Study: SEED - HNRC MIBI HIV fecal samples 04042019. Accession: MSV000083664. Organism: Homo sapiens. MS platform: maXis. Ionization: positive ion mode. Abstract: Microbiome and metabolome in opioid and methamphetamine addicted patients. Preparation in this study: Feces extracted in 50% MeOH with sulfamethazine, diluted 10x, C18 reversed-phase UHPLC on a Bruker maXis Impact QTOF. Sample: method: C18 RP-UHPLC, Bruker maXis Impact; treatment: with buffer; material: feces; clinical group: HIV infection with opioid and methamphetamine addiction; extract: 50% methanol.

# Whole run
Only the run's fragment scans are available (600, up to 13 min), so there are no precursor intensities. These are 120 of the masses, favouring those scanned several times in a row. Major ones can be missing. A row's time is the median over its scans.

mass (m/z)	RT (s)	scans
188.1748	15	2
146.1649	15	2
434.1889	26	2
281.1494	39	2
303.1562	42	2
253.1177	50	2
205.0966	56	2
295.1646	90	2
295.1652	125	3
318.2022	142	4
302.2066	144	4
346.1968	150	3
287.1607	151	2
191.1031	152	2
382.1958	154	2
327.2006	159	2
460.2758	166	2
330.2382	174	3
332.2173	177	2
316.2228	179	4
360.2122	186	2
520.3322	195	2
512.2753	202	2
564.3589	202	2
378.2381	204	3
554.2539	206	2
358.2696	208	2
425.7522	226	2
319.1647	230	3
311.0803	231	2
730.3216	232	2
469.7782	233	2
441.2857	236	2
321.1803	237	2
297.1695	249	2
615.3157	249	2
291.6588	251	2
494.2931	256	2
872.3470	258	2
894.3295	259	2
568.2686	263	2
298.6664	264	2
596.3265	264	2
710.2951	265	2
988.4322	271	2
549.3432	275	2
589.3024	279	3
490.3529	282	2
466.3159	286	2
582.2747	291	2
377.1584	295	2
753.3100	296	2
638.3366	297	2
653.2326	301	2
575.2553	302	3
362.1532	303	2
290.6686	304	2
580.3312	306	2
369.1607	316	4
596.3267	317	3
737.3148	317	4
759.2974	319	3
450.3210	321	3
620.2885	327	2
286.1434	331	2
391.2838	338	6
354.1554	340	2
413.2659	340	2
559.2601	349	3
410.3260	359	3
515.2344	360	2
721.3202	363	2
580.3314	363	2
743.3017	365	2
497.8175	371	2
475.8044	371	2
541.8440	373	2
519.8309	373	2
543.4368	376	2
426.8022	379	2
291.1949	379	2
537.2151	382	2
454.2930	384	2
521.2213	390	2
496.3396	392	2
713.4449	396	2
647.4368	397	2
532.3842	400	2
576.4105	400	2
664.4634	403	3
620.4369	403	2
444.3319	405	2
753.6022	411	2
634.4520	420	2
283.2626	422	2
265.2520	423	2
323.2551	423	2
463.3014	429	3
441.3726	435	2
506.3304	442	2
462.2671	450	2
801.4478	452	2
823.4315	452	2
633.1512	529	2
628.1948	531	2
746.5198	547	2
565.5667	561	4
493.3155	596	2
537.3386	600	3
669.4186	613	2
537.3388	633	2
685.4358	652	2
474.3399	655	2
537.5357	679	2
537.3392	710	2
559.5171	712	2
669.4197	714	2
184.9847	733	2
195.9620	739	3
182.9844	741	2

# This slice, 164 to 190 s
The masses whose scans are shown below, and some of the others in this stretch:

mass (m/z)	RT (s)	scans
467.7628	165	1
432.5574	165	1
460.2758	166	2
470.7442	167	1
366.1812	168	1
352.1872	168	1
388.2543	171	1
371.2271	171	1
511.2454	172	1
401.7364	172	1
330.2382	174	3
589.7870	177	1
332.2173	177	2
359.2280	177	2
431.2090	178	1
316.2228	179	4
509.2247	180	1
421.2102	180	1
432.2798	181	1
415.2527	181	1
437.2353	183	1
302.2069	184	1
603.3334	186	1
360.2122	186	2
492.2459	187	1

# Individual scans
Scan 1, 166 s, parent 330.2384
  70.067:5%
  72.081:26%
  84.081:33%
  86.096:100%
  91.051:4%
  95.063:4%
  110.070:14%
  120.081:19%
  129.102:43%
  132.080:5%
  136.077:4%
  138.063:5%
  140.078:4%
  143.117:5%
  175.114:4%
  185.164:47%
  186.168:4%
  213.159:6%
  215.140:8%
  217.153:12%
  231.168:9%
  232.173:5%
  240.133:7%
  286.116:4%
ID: C16H32N3O4+; most likely C16H31N3O4 as [M+H]+. No structure assigned. (p = 0.94).
Peak formulas, by exact mass: 72.081: C4H10N+; 84.081: C5H10N+; 86.096: C5H12N+; 110.070: C5H8N3+; 129.102: C6H13N2O+; 132.080: C9H10N+; 143.117: C7H15N2O+ (loss of C9H17NO3); 185.164: C10H21N2O+ (loss of C6H11NO3); 213.159: C11H21N2O2+ (loss of C5H11NO2); 217.153: C10H21N2O3+ (loss of C6H11NO)
Chance of each structure for C16H31N3O4 [M+H]+: Leu-Val-Val, CC(C)CC(N)C(=O)NC(C(=O)NC(C(=O)O)C(C)C)C(C)C (0.11); Ile-Val-Val, CCC(C)C(N)C(=O)NC(C(=O)NC(C(=O)O)C(C)C)C(C)C (0.05); Val-Ile-Val, CCC(C)C(NC(=O)C(N)C(C)C)C(=O)NC(C(=O)O)C(C)C (0.05); Val-Leu-Val, CC(C)CC(NC(=O)C(N)C(C)C)C(=O)NC(C(=O)O)C(C)C (0.03); other (0.76)

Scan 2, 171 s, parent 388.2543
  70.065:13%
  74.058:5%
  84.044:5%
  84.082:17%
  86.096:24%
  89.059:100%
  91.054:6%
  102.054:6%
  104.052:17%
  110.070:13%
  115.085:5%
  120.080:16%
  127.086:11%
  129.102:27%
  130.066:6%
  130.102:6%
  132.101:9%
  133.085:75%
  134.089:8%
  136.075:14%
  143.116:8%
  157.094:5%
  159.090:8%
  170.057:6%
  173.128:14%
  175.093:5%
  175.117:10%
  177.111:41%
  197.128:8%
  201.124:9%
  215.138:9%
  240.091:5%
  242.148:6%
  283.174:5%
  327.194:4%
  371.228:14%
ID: Ion formula C16H38NO9+; adduct and structure open. (p = 0.97). Likely class: Organooxygen compounds. This scan alone may not settle the call.
Peak formulas, by exact mass: 89.059: C4H9O2+; 91.054: C7H7+; 133.085: C6H13O3+; 177.111: C8H17O4+; 283.174: C12H27O7+ (loss of C4H11NO2); 371.228: C16H35O9+ (loss of NH3)

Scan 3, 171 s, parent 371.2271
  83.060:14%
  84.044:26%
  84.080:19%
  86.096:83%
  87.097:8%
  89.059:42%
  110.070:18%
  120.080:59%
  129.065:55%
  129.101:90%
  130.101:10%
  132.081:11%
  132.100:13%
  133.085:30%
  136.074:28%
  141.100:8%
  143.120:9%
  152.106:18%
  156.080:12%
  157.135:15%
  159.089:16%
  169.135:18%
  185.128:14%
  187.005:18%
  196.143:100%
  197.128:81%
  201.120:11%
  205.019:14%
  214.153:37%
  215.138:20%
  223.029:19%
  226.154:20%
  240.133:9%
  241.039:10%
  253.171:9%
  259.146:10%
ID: By mass alone: 156.080 C11H10N+, 129.065 C5H9N2O2+, 110.070 C5H8N3+, 89.059 C4H9O2+, 86.096 C5H12N+, 84.080 C5H10N+, 84.044 C4H6NO+, 83.060 C4H7N2+.

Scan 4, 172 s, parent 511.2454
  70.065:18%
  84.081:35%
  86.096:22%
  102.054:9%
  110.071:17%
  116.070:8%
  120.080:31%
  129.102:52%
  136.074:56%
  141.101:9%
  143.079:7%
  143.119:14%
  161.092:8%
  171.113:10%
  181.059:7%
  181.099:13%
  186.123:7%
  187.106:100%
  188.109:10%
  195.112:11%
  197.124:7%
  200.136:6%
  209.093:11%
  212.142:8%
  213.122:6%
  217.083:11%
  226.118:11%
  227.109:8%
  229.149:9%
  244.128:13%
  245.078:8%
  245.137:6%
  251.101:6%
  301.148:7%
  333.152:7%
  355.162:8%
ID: By mass alone: 161.092 C6H13N2O3+, 129.102 C6H13N2O+, 116.070 C5H10NO2+, 102.054 C4H8NO2+, 86.096 C5H12N+, 84.081 C5H10N+, 70.065 C4H8N+.

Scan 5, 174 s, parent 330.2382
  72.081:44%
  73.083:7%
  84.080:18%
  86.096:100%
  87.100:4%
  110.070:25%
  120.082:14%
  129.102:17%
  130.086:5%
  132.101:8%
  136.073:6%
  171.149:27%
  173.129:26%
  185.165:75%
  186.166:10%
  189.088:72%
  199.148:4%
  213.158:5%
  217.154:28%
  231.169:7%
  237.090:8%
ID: C16H32N3O4+; most likely C16H31N3O4 as [M+H]+. No structure assigned. (p = 0.93).
Peak formulas, by exact mass: 72.081: C4H10N+; 84.080: C5H10N+; 86.096: C5H12N+; 129.102: C6H13N2O+; 130.086: C6H12NO2+; 132.101: C6H14NO2+ (loss of C10H18N2O2); 171.149: C9H19N2O+ (loss of C7H13NO3); 185.165: C10H21N2O+ (loss of C6H11NO3); 199.148: C15H19+; 213.158: C11H21N2O2+ (loss of C5H11NO2); 217.154: C10H21N2O3+ (loss of C6H11NO); 231.169: C11H23N2O3+ (loss of C5H9NO)
Chance of each structure for C16H31N3O4 [M+H]+: Leu-Val-Val, CC(C)CC(N)C(=O)NC(C(=O)NC(C(=O)O)C(C)C)C(C)C (0.11); Ile-Val-Val, CCC(C)C(N)C(=O)NC(C(=O)NC(C(=O)O)C(C)C)C(C)C (0.05); Val-Ile-Val, CCC(C)C(NC(=O)C(N)C(C)C)C(=O)NC(C(=O)O)C(C)C (0.05); Val-Leu-Val, CC(C)CC(NC(=O)C(N)C(C)C)C(=O)NC(C(=O)O)C(C)C (0.03); other (0.76)

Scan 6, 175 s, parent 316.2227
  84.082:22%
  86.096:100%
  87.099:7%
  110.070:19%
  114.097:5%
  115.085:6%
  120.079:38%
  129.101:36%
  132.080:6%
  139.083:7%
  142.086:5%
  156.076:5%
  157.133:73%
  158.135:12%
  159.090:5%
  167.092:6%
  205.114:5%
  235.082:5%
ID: C15H30N3O4+; most likely C15H29N3O4 as [M+H]+. No structure assigned. This scan alone may not settle the call. (p = 0.86).
Peak formulas, by exact mass: 86.096: C5H12N+; 110.070: C5H8N3+; 115.085: C5H11N2O+; 132.080: C9H10N+; 142.086: C7H12NO2+ (loss of C8H18N2O2); 156.076: C6H10N3O2+ (loss of C9H20O2); 157.133: C8H17N2O+ (loss of C7H13NO3); 159.090: C10H11N2+

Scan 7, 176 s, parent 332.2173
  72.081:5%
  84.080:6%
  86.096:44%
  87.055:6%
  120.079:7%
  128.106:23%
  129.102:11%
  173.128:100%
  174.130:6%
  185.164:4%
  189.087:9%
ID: C15H30N3O5+; most likely C15H29N3O5 as [M+H]+. No structure assigned. (p = 0.95). Likely class: Carboxylic acids and derivatives.
Peak formulas, by exact mass: 72.081: C4H10N+; 84.080: C5H10N+; 86.096: C5H12N+; 87.055: C3H7N2O+; 128.106: C7H14NO+; 129.102: C6H13N2O+; 173.128: C8H17N2O2+ (loss of C7H13NO3); 185.164: C10H21N2O+ (loss of C5H9NO4); 189.087: C7H13N2O4+ (loss of C8H17NO)
Chance of each structure for C15H29N3O5 [M+H]+: Ser-Ile-Ile, CCC(C)C(NC(=O)C(NC(=O)C(N)CO)C(C)CC)C(=O)O (0.16); Ser-Ile-Leu, CCC(C)C(NC(=O)C(N)CO)C(=O)NC(CC(C)C)C(=O)O (0.10); Ser-Leu-Leu, CC(C)CC(NC(=O)C(CC(C)C)NC(=O)C(N)CO)C(=O)O (0.04); Ser-Leu-Ile, CCC(C)C(NC(=O)C(CC(C)C)NC(=O)C(N)CO)C(=O)O (0.04); other (0.66)

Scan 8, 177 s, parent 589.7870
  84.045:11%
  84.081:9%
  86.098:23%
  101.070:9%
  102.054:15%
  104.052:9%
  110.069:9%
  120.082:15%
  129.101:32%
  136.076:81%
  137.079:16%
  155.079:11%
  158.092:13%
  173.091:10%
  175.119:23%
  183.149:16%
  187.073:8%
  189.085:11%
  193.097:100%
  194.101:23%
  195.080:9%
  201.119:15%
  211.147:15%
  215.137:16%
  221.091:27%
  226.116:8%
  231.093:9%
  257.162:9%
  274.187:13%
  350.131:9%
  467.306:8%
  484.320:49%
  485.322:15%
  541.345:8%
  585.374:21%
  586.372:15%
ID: By mass alone: 173.091 C7H13N2O3+, 158.092 C6H12N3O2+, 136.076 C8H10NO+, 102.054 C4H8NO2+, 101.070 C4H9N2O+.

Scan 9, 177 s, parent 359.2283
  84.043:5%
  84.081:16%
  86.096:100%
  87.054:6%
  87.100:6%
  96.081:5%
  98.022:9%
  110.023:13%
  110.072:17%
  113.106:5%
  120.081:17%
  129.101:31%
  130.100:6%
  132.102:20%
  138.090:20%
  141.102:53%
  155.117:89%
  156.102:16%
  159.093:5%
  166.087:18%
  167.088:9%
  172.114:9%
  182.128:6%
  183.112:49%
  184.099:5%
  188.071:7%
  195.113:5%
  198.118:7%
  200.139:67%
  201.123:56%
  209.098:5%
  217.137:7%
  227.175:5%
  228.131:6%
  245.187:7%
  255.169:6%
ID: [M+H]+ of C16H30N4O5; a weak lead is Asn-Leu-Ile, CCC(C)C(NC(=O)C(CC(C)C)NC(=O)C(N)CC(N)=O)C(=O)O or something close to it. (p = 0.52). Likely class: Polypeptides.
Peak formulas, by exact mass: 84.043: C4H6NO+; 84.081: C5H10N+; 86.096: C5H12N+; 96.081: C6H10N+; 98.022: C4H4NO2+; 110.023: C5H4NO2+; 110.072: C5H8N3+; 129.101: C6H13N2O+; 132.102: C6H14NO2+; 138.090: C8H12NO+; 141.102: C7H13N2O+; 155.117: C8H15N2O+; 156.102: C8H14NO2+; 182.128: C9H16N3O+ (loss of C7H15NO4); 183.112: C9H15N2O2+ (loss of C7H16N2O3); 188.071: C11H10NO2+; 195.113: C10H15N2O2+ (loss of C6H16N2O3); 200.139: C9H18N3O2+ (loss of C7H13NO3); 201.123: C9H17N2O3+ (loss of C7H14N2O2); 227.175: C12H23N2O2+ (loss of C4H8N2O3); 255.169: C13H23N2O3+ (loss of C3H8N2O2)

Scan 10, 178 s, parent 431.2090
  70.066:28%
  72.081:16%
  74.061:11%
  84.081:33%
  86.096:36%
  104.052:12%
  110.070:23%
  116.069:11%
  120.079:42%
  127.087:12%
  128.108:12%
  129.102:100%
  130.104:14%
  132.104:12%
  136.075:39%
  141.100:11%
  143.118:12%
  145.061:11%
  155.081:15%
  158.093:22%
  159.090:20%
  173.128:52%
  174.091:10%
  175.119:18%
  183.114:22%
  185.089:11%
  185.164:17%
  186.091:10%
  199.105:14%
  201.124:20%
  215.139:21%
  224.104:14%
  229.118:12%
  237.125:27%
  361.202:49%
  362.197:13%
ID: By mass alone: 155.081 C7H11N2O2+, 145.061 C5H9N2O3+, 143.118 C7H15N2O+, 136.075 C8H10NO+, 129.102 C6H13N2O+, 127.087 C6H11N2O+, 86.096 C5H12N+, 84.081 C5H10N+, 70.066 C4H8N+.

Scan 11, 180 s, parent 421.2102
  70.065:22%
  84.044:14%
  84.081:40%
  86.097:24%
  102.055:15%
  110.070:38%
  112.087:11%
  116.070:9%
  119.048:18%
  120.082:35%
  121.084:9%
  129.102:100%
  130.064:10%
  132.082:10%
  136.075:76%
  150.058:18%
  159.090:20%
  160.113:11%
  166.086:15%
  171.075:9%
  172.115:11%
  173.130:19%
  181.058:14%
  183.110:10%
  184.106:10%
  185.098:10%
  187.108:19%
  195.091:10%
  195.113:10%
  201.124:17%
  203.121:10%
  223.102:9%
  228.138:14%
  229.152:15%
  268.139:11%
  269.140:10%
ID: By mass alone: 166.086 C9H12NO2+, 130.064 C9H8N+, 129.102 C6H13N2O+, 116.070 C5H10NO2+, 110.070 C5H8N3+, 102.055 C4H8NO2+, 86.097 C5H12N+, 84.081 C5H10N+, 84.044 C4H6NO+, 70.065 C4H8N+.

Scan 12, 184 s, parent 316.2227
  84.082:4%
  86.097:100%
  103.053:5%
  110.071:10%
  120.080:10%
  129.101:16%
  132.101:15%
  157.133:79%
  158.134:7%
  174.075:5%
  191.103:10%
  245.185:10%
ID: C15H30N3O4+; most likely C15H29N3O4 as [M+H]+. No structure assigned. (p = 0.95).
Peak formulas, by exact mass: 86.097: C5H12N+; 103.053: C8H7+; 110.071: C5H8N3+; 129.101: C6H13N2O+ (loss of C9H17NO3); 132.101: C6H14NO2+ (loss of C9H16N2O2); 157.133: C8H17N2O+ (loss of C7H13NO3); 174.075: C7H12NO4+ (loss of C8H18N2); 245.185: C12H25N2O3+ (loss of C3H5NO)
Chance of each structure for C15H29N3O4 [M+H]+: Ala-Ile-Ile, CCC(C)C(NC(=O)C(NC(=O)C(C)N)C(C)CC)C(=O)O (0.08); Ala-Ile-Leu, CCC(C)C(NC(=O)C(C)N)C(=O)NC(CC(C)C)C(=O)O (0.06); Ala-Leu-Ile, CCC(C)C(NC(=O)C(CC(C)C)NC(=O)C(C)N)C(=O)O (0.05); Ala-Leu-Leu, CC(C)CC(NC(=O)C(CC(C)C)NC(=O)C(C)N)C(=O)O (0.03); other (0.78)

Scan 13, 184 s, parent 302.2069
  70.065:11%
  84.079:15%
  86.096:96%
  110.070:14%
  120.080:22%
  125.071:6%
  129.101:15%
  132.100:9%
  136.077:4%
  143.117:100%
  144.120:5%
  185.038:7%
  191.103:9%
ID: C14H28N3O4+; most likely C14H27N3O4 as [M+H]+. No structure assigned. (p = 0.95).
Peak formulas, by exact mass: 70.065: C4H8N+; 86.096: C5H12N+; 110.070: C5H8N3+ (loss of C9H20O4); 125.071: C6H9N2O+ (loss of C8H19NO3); 129.101: C6H13N2O+ (loss of C8H15NO3); 143.117: C7H15N2O+ (loss of C7H13NO3)

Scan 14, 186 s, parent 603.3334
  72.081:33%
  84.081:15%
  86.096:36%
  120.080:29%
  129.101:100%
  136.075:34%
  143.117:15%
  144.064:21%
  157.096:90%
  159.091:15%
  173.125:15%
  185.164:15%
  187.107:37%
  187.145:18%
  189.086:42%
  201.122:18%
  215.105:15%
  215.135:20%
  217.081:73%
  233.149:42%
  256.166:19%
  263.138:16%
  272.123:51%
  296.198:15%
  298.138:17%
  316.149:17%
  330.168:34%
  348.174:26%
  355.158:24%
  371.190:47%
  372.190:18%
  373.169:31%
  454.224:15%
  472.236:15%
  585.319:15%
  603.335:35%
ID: C26H47N6O10+; most likely C26H46N6O10 as [M+H]+. No structure assigned. (p = 0.93).
Peak formulas, by exact mass: 72.081: C4H10N+; 84.081: C5H10N+; 86.096: C5H12N+; 129.101: C6H13N2O+; 136.075: C8H10NO+; 143.117: C7H15N2O+; 157.096: C7H13N2O2+; 159.091: C10H11N2+; 185.164: C10H21N2O+; 187.107: C8H15N2O3+; 189.086: C7H13N2O4+; 201.122: C9H17N2O3+; 215.105: C14H15O2+; 217.081: C8H13N2O5+; 263.138: C14H19N2O3+; 272.123: C11H18N3O5+; 298.138: C13H20N3O5+; 316.149: C13H22N3O6+; 348.174: C14H26N3O7+; 373.169: C15H25N4O7+; 603.335: C26H47N6O10+ (precursor)

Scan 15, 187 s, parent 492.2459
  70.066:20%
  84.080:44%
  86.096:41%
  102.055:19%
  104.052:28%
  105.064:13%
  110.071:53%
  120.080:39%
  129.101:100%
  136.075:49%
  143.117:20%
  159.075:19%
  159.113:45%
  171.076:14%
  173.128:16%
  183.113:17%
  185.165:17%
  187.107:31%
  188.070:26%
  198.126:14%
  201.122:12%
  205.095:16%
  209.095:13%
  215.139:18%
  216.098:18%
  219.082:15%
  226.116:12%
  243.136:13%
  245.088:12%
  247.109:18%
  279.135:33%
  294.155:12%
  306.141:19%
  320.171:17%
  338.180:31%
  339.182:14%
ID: C23H34N5O7+; most likely C23H33N5O7 as [M+H]+. No structure assigned. This scan alone may not settle the call. (p = 0.86).
Peak formulas, by exact mass: 70.066: C4H8N+; 84.080: C5H10N+; 86.096: C5H12N+; 102.055: C4H8NO2+; 110.071: C5H8N3+; 129.101: C6H13N2O+; 136.075: C8H10NO+; 143.117: C7H15N2O+; 159.075: C6H11N2O3+; 159.113: C7H15N2O2+; 171.076: C7H11N2O3+; 173.128: C8H17N2O2+; 183.113: C9H15N2O2+; 185.165: C10H21N2O+; 187.107: C8H15N2O3+; 188.070: C11H10NO2+; 201.122: C9H17N2O3+; 205.095: C9H11N5O+•; 209.095: C15H13O+; 243.136: C16H19O2+; 245.088: C8H13N4O5+; 247.109: C16H13N3+•; 279.135: C17H17N3O+•; 338.180: C15H24N5O4+ (loss of C8H10O3)
Chance of each structure for C23H33N5O7 [M+H]+: CC(C)C(NC(=O)C(N)CO)C(=O)NC(C(=O)NC(Cc1c[nH]c2ccccc12)C(=O)O)C(C)O (in silico) (0.17); other (0.83)

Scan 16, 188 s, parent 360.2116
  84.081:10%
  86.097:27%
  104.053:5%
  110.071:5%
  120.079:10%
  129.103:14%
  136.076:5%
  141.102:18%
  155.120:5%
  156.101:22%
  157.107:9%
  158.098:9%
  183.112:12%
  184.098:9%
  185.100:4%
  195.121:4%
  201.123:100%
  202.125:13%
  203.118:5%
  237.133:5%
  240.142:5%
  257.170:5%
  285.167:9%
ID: C16H30N3O6+; most likely C16H29N3O6 as [M+H]+. No structure assigned. (p = 0.91). Likely class: Polypeptides. This scan alone may not settle the call.
Peak formulas, by exact mass: 84.081: C5H10N+; 110.071: C5H8N3+; 129.103: C6H13N2O+; 141.102: C7H13N2O+; 156.101: C8H14NO2+; 183.112: C9H15N2O2+ (loss of C7H15NO4); 201.123: C9H17N2O3+ (loss of C7H13NO3); 237.133: C10H21O6+ (loss of C6H9N3)
Chance of each structure for C16H29N3O6 [M+H]+: Asp-Ile-Ile, CCC(C)C(NC(=O)C(NC(=O)C(N)CC(=O)O)C(C)CC)C(=O)O (0.10); Asp-Leu-Ile, CCC(C)C(NC(=O)C(CC(C)C)NC(=O)C(N)CC(=O)O)C(=O)O (0.07); Asp-Leu-Leu, CC(C)CC(NC(=O)C(CC(C)C)NC(=O)C(N)CC(=O)O)C(=O)O (0.07); Asp-Ile-Leu, CCC(C)C(NC(=O)C(N)CC(=O)O)C(=O)NC(CC(C)C)C(=O)O (0.07); other (0.69)

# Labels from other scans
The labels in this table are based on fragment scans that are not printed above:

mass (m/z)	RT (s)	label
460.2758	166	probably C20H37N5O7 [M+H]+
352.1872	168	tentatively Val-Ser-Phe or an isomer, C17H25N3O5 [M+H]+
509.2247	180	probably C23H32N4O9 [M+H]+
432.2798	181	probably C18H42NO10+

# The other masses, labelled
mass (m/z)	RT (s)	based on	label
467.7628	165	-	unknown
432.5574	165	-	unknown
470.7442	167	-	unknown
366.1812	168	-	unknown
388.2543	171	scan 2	probably C16H38NO9+
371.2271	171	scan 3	unknown
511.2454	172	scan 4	unknown
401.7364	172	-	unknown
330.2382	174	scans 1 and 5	probably C16H31N3O4 [M+H]+
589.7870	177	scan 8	unknown
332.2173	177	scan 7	probably C15H29N3O5 [M+H]+
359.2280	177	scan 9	tentatively Asn-Leu-Ile or an isomer, C16H30N4O5 [M+H]+
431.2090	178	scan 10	unknown
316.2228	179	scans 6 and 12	probably C15H29N3O4 [M+H]+
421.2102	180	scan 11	unknown
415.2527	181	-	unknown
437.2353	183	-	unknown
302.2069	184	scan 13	probably C14H27N3O4 [M+H]+
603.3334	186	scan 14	probably C26H46N6O10 [M+H]+
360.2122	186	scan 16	probably C16H29N3O6 [M+H]+
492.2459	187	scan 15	probably C23H33N5O7 [M+H]+